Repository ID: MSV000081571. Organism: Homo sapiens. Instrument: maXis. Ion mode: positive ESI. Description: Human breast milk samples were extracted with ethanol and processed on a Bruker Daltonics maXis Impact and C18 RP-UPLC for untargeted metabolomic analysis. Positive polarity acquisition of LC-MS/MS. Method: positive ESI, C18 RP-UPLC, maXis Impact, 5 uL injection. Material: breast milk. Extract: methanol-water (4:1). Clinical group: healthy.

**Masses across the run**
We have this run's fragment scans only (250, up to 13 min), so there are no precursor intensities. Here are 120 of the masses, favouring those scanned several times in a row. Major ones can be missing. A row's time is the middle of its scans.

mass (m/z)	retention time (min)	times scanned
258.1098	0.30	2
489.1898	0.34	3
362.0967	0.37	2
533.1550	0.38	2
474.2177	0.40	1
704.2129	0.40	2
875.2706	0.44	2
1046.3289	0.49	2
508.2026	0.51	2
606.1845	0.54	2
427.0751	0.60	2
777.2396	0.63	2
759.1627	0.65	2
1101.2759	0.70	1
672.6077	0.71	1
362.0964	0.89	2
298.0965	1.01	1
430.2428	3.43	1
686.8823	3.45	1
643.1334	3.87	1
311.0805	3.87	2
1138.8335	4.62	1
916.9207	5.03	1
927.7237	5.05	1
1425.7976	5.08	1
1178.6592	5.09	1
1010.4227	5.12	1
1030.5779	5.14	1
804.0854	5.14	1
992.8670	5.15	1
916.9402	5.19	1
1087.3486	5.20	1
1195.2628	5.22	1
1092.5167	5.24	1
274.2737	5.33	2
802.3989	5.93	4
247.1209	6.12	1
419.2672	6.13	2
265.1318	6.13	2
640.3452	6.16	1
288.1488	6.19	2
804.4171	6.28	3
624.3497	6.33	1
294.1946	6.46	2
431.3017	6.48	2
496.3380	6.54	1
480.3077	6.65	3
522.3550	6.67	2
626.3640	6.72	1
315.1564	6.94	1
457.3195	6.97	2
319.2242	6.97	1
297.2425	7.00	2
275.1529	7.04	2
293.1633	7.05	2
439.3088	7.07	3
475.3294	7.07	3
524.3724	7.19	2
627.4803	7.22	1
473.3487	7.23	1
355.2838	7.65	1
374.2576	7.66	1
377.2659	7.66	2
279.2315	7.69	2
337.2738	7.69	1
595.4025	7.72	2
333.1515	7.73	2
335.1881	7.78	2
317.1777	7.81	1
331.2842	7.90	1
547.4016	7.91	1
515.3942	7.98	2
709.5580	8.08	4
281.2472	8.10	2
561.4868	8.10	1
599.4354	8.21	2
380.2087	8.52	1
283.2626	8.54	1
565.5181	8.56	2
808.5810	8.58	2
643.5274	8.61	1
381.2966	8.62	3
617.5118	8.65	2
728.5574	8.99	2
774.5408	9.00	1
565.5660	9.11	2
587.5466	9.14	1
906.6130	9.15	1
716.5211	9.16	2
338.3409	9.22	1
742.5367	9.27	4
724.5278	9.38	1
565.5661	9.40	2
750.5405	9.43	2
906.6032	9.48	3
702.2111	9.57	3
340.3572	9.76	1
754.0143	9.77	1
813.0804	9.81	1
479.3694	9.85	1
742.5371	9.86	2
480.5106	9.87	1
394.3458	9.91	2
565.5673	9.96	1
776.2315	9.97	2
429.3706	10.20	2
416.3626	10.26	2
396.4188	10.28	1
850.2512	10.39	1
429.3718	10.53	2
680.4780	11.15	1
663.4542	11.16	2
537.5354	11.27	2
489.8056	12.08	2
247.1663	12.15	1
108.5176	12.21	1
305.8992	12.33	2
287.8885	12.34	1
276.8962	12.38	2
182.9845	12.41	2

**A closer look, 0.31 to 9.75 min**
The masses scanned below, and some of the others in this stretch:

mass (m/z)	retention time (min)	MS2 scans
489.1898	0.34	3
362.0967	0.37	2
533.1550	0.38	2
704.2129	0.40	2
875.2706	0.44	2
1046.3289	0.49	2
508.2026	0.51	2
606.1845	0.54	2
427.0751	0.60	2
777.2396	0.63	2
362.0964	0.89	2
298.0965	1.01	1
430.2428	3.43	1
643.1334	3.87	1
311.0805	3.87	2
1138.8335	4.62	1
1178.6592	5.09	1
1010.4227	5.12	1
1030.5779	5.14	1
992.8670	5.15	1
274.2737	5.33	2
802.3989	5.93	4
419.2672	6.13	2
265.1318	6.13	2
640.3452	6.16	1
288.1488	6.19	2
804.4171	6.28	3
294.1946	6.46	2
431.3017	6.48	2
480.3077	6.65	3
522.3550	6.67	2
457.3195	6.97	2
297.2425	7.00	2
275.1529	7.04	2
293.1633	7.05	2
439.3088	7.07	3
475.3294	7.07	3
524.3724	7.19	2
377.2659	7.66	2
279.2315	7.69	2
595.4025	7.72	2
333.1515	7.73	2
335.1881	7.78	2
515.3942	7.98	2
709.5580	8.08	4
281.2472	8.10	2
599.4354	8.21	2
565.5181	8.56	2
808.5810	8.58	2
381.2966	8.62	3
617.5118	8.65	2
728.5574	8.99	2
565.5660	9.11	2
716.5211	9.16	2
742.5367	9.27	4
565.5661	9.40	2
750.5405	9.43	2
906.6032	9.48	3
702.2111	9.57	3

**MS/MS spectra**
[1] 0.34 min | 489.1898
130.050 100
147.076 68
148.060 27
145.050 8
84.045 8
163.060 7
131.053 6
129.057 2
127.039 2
Small ions: 147.076 C5H11N2O3+, 130.050 C5H8NO3+, 84.045 C4H6NO+.

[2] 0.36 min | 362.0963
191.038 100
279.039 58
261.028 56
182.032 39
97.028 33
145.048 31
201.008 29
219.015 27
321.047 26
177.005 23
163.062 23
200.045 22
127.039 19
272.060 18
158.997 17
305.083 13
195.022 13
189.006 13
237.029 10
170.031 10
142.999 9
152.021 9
Mass differences fit C6H12O6 to 182.032. Small ions: 127.039 C6H7O3+.

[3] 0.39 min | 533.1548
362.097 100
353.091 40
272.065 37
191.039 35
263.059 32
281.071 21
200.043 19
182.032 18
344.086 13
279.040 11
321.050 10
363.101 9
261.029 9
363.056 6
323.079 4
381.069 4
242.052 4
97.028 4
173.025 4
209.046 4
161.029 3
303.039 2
Mass differences fit C6H12O6 to 353.091. Candidate ion formulas, none certain: C20H29N4O11S+, score 0.15.

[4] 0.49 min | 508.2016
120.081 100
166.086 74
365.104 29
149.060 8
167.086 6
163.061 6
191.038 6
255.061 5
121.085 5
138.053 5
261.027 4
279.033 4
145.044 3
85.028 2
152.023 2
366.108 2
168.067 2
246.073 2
Small ions: 167.086 C13H11+, 120.081 C8H10N+. Often a marker: 120.081 (phenylalanine immonium); isomers are possible.

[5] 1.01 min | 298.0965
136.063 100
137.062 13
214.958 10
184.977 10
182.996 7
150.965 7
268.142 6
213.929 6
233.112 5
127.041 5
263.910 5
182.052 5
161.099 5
[M+H]+ of C11H15N5O3S; a weak lead is 5'-methylthioadenosine, CSCC1OC(n2cnc3c(N)ncnc32)C(O)C1O or something close to it. Estimated probability 0.54. Likely class: 5'-deoxyribonucleosides. A better scan would help confirm this.
Annotated peaks:
184.977: C4HN4O3S+
136.063: C7H8N2O+•
Ranked candidates for C11H15N5O3S [M+H]+:
30% 5'-methylthioadenosine, CSCC1OC(n2cnc3c(N)ncnc32)C(O)C1O
3% CSC1C(O)C(CO)OC1n1cnc2c(N)ncnc21
67% none of these

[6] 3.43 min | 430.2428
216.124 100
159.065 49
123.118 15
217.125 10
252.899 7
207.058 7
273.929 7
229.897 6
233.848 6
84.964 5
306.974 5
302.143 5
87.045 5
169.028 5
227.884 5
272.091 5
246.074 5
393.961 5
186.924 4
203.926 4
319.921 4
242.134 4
Tentative composition C21H36NO8+. Estimated probability 0.66.
Annotated peaks:
216.124: C10H18NO4+
159.065: C7H11O4+
87.045: C4H7O2+

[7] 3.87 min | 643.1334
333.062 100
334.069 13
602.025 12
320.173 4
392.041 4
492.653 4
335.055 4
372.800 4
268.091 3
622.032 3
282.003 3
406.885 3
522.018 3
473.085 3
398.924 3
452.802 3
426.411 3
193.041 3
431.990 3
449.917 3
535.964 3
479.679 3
Tentative composition C24H28N8NaO8S2+. Estimated probability 0.79.

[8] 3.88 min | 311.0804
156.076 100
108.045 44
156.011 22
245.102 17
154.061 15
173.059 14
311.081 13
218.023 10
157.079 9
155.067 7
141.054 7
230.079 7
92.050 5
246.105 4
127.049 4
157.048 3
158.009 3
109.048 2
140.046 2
[M+H]+ of C12H14N4O4S, probably Sulfadimethoxine, COc1cc(NS(=O)(=O)c2ccc(N)cc2)nc(OC)n1. Estimated probability 0.78. Likely class: Benzene and substituted derivatives.
Annotated peaks:
311.081: C12H15N4O4S+ precursor
245.102: C12H13N4O2+ (H2O2S lost)
218.023: C6H8N3O4S+ (*S(=O)(=O)Nc1cc(OC)nc(OC)n1)
156.076: C6H10N3O2+ (*Nc1cc(OC)nc(OC)n1)
156.011: C6H6NO2S+ (*S(=O)(=O)c1ccc(N)cc1)
154.061: C6H8N3O2+ (*Nc1cc(OC)nc(OC)n1)
141.054: C7H9O3+
108.045: C6H6NO+
92.050: C6H6N+ (*c1ccc(N)cc1)
Ranked candidates for C12H14N4O4S [M+H]+:
78% Sulfadimethoxine, COc1cc(NS(=O)(=O)c2ccc(N)cc2)nc(OC)n1
9% sulphamoprine, COc1cc(OC)nc(NS(=O)(=O)c2ccc(N)cc2)n1
5% Sulfadoxine, COc1ncnc(NS(=O)(=O)c2ccc(N)cc2)c1OC
8% none of these

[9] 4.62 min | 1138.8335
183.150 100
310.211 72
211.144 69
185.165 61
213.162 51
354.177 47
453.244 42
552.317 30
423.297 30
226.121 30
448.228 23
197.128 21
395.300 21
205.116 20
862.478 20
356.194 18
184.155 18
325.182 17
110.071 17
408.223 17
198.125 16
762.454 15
Small ions: 110.071 C5H8N3+. Often a marker: 110.071 (histidine immonium); isomers are possible.

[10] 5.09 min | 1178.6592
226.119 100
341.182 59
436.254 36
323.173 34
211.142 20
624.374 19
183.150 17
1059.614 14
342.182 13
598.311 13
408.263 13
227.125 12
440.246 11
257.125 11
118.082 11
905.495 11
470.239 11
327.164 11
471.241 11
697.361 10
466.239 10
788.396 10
Not annotated.

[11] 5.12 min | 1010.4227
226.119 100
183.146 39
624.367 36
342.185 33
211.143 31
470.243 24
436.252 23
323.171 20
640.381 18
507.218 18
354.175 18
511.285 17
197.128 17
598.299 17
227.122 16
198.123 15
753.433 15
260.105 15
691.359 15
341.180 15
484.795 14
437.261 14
Not annotated.

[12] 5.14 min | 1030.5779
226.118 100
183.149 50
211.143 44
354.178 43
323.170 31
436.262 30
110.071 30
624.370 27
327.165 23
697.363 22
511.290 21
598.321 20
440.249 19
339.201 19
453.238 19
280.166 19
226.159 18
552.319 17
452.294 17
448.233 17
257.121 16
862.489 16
Small ions: 110.071 C5H8N3+. Often a marker: 110.071 (histidine immonium); isomers are possible.

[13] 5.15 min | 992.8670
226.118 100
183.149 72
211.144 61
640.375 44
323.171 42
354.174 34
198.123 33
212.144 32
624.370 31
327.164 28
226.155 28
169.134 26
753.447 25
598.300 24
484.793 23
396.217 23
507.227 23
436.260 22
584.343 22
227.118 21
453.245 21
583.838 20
Tentative composition C64H114NO6+. Much of the strong signal is not assigned to this ion.

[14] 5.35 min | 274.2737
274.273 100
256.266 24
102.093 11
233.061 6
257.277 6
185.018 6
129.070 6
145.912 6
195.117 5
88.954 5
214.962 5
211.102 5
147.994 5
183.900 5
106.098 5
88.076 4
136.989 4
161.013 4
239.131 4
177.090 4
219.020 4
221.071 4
Tentative composition C16H36NO2+.

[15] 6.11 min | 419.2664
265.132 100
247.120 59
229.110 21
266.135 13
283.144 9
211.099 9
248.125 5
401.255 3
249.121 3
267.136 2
Candidate ion formulas, none certain: C20H40N2O5P+, score 0.12.

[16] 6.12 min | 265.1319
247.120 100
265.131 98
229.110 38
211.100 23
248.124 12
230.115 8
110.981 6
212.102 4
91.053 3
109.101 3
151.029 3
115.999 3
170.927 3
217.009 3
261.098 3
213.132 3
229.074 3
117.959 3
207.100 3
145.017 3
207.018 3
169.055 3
Mass differences fit H2O to 247.120, 2 H2O to 229.110, 3 H2O to 211.100. Candidate ion formulas, none certain: C10H22N2O4P+, score 0.11.

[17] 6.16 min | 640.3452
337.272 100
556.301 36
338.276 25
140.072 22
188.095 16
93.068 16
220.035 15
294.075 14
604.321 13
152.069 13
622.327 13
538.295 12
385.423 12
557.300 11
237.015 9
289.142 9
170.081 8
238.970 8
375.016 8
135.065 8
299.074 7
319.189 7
Tentative composition C29H55NO12P+. A better scan would help confirm this.

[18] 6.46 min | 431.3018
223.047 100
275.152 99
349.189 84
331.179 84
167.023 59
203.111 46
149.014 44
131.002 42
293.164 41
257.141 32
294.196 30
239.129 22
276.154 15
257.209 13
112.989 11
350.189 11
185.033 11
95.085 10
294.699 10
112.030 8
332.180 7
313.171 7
Small ions: 95.085 C7H11+.

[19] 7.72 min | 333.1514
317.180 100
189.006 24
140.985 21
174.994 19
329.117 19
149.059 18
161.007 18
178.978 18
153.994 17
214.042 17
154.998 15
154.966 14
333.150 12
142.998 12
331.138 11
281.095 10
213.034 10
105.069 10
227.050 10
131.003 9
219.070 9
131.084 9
Small ions: 105.069 C8H9+.

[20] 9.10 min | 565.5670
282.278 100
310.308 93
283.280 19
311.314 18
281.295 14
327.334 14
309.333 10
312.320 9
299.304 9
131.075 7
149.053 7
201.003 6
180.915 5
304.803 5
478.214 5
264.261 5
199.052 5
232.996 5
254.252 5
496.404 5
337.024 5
The ion is C36H73N2O2+. A better scan would help confirm this.

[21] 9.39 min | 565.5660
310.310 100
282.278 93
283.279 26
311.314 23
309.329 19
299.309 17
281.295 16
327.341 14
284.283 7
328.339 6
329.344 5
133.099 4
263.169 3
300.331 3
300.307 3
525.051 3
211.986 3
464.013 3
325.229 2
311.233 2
Likely N-[2-(hexadecanoylamino)ethyl]octadecanamide, CCCCCCCCCCCCCCCCCC(=O)NCCNC(=O)CCCCCCCCCCCCCCC or a close isomer (C36H72N2O2, [M+H]+). Estimated probability 0.73. Likely class: Fatty Acyls. A better scan would help confirm this.
Annotated peaks:
310.310: C20H40NO+
282.278: C18H36NO+
281.295: C18H37N2+

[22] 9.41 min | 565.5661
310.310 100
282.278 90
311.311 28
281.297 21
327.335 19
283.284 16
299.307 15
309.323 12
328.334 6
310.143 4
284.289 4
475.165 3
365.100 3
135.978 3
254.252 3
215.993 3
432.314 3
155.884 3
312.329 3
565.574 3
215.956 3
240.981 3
Likely N-[2-(hexadecanoylamino)ethyl]octadecanamide, CCCCCCCCCCCCCCCCCC(=O)NCCNC(=O)CCCCCCCCCCCCCCC or a close isomer (C36H72N2O2, [M+H]+). Estimated probability 0.73. Likely class: Fatty Acyls. A better scan would help confirm this.
Annotated peaks:
310.310: C20H40NO+
299.307: C18H39N2O+
282.278: C18H36NO+

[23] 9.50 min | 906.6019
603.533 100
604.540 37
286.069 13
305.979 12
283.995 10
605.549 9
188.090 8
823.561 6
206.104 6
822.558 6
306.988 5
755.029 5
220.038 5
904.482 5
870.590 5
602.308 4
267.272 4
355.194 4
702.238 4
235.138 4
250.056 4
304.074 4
Tentative composition C47H89NO13P+. A better scan would help confirm this. Estimated probability 0.75.
Annotated peaks:
605.549: C39H73O4+
604.540: C35H75NO4P+
603.533: C39H71O4+
355.194: C15H31O9+
286.069: C8H17NO8P+
283.995: C10H7NO7P+
220.038: C7H11NO5P+

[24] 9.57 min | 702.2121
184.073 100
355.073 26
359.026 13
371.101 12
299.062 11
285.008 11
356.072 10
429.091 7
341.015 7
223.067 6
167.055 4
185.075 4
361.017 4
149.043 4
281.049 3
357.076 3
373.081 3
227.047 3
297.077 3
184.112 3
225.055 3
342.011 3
Reads as siloxane background ion. Estimated probability 0.95.

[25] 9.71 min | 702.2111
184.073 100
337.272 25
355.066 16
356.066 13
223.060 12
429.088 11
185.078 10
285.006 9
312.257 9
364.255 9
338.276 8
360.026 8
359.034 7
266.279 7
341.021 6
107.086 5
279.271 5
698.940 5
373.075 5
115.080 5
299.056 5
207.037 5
Reads as siloxane background ion. Estimated probability 0.95.

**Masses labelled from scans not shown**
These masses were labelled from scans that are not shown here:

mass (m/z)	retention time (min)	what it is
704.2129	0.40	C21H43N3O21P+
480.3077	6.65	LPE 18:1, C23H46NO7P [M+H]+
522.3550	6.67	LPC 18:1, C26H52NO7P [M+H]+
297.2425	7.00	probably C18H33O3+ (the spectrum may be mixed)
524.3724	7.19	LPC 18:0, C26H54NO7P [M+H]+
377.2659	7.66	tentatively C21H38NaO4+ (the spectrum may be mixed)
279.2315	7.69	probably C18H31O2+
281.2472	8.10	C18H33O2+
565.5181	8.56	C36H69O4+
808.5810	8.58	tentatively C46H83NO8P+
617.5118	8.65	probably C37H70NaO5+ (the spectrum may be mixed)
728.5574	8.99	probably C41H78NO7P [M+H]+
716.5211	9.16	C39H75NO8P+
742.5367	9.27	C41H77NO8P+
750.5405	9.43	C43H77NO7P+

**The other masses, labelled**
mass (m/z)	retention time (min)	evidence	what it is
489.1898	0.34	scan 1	not assigned
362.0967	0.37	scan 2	not assigned
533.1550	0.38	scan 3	not assigned
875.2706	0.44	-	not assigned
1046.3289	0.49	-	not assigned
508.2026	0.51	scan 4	not assigned
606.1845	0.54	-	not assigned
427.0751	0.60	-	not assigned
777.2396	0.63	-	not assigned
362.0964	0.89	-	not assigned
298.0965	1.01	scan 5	tentatively 5'-methylthioadenosine or an isomer, C11H15N5O3S [M+H]+
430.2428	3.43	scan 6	tentatively C21H36NO8+
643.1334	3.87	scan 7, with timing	probably [2M+Na]+ of the molecule that gives 311.0805 (likely Sulfadimethoxine), often an added standard
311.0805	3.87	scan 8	likely Sulfadimethoxine, C12H14N4O4S [M+H]+, often an added standard
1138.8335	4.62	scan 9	not assigned
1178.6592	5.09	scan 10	not assigned
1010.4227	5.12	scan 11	not assigned
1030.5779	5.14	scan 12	not assigned
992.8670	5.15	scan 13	tentatively C64H114NO6+ (the spectrum may be mixed)
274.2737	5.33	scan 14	tentatively C16H36NO2+
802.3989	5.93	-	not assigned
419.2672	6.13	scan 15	not assigned
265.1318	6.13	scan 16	not assigned
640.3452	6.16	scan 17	tentatively C29H55NO12P+
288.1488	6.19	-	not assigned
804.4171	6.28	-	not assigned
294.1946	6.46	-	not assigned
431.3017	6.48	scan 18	not assigned
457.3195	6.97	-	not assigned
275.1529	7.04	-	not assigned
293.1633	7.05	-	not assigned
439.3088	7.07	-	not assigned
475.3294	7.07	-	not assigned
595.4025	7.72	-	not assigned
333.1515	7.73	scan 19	not assigned
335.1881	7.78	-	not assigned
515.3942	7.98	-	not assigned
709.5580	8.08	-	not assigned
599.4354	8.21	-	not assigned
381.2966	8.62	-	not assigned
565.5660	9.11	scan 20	probably C36H73N2O2+
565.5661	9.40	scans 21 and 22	likely N-[2-(hexadecanoylamino)ethyl]octadecanamide or an isomer, C36H72N2O2 [M+H]+, usually a lab contaminant
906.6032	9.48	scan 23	tentatively C47H89NO13P+
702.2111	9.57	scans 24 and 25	probably a siloxane background ion

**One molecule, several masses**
- At 3.87 min, 2 masses probably come from one molecule, likely Sulfadimethoxine (C12H14N4O4S), often an added standard: 311.0805 [M+H]+ and 643.1334 [2M+Na]+.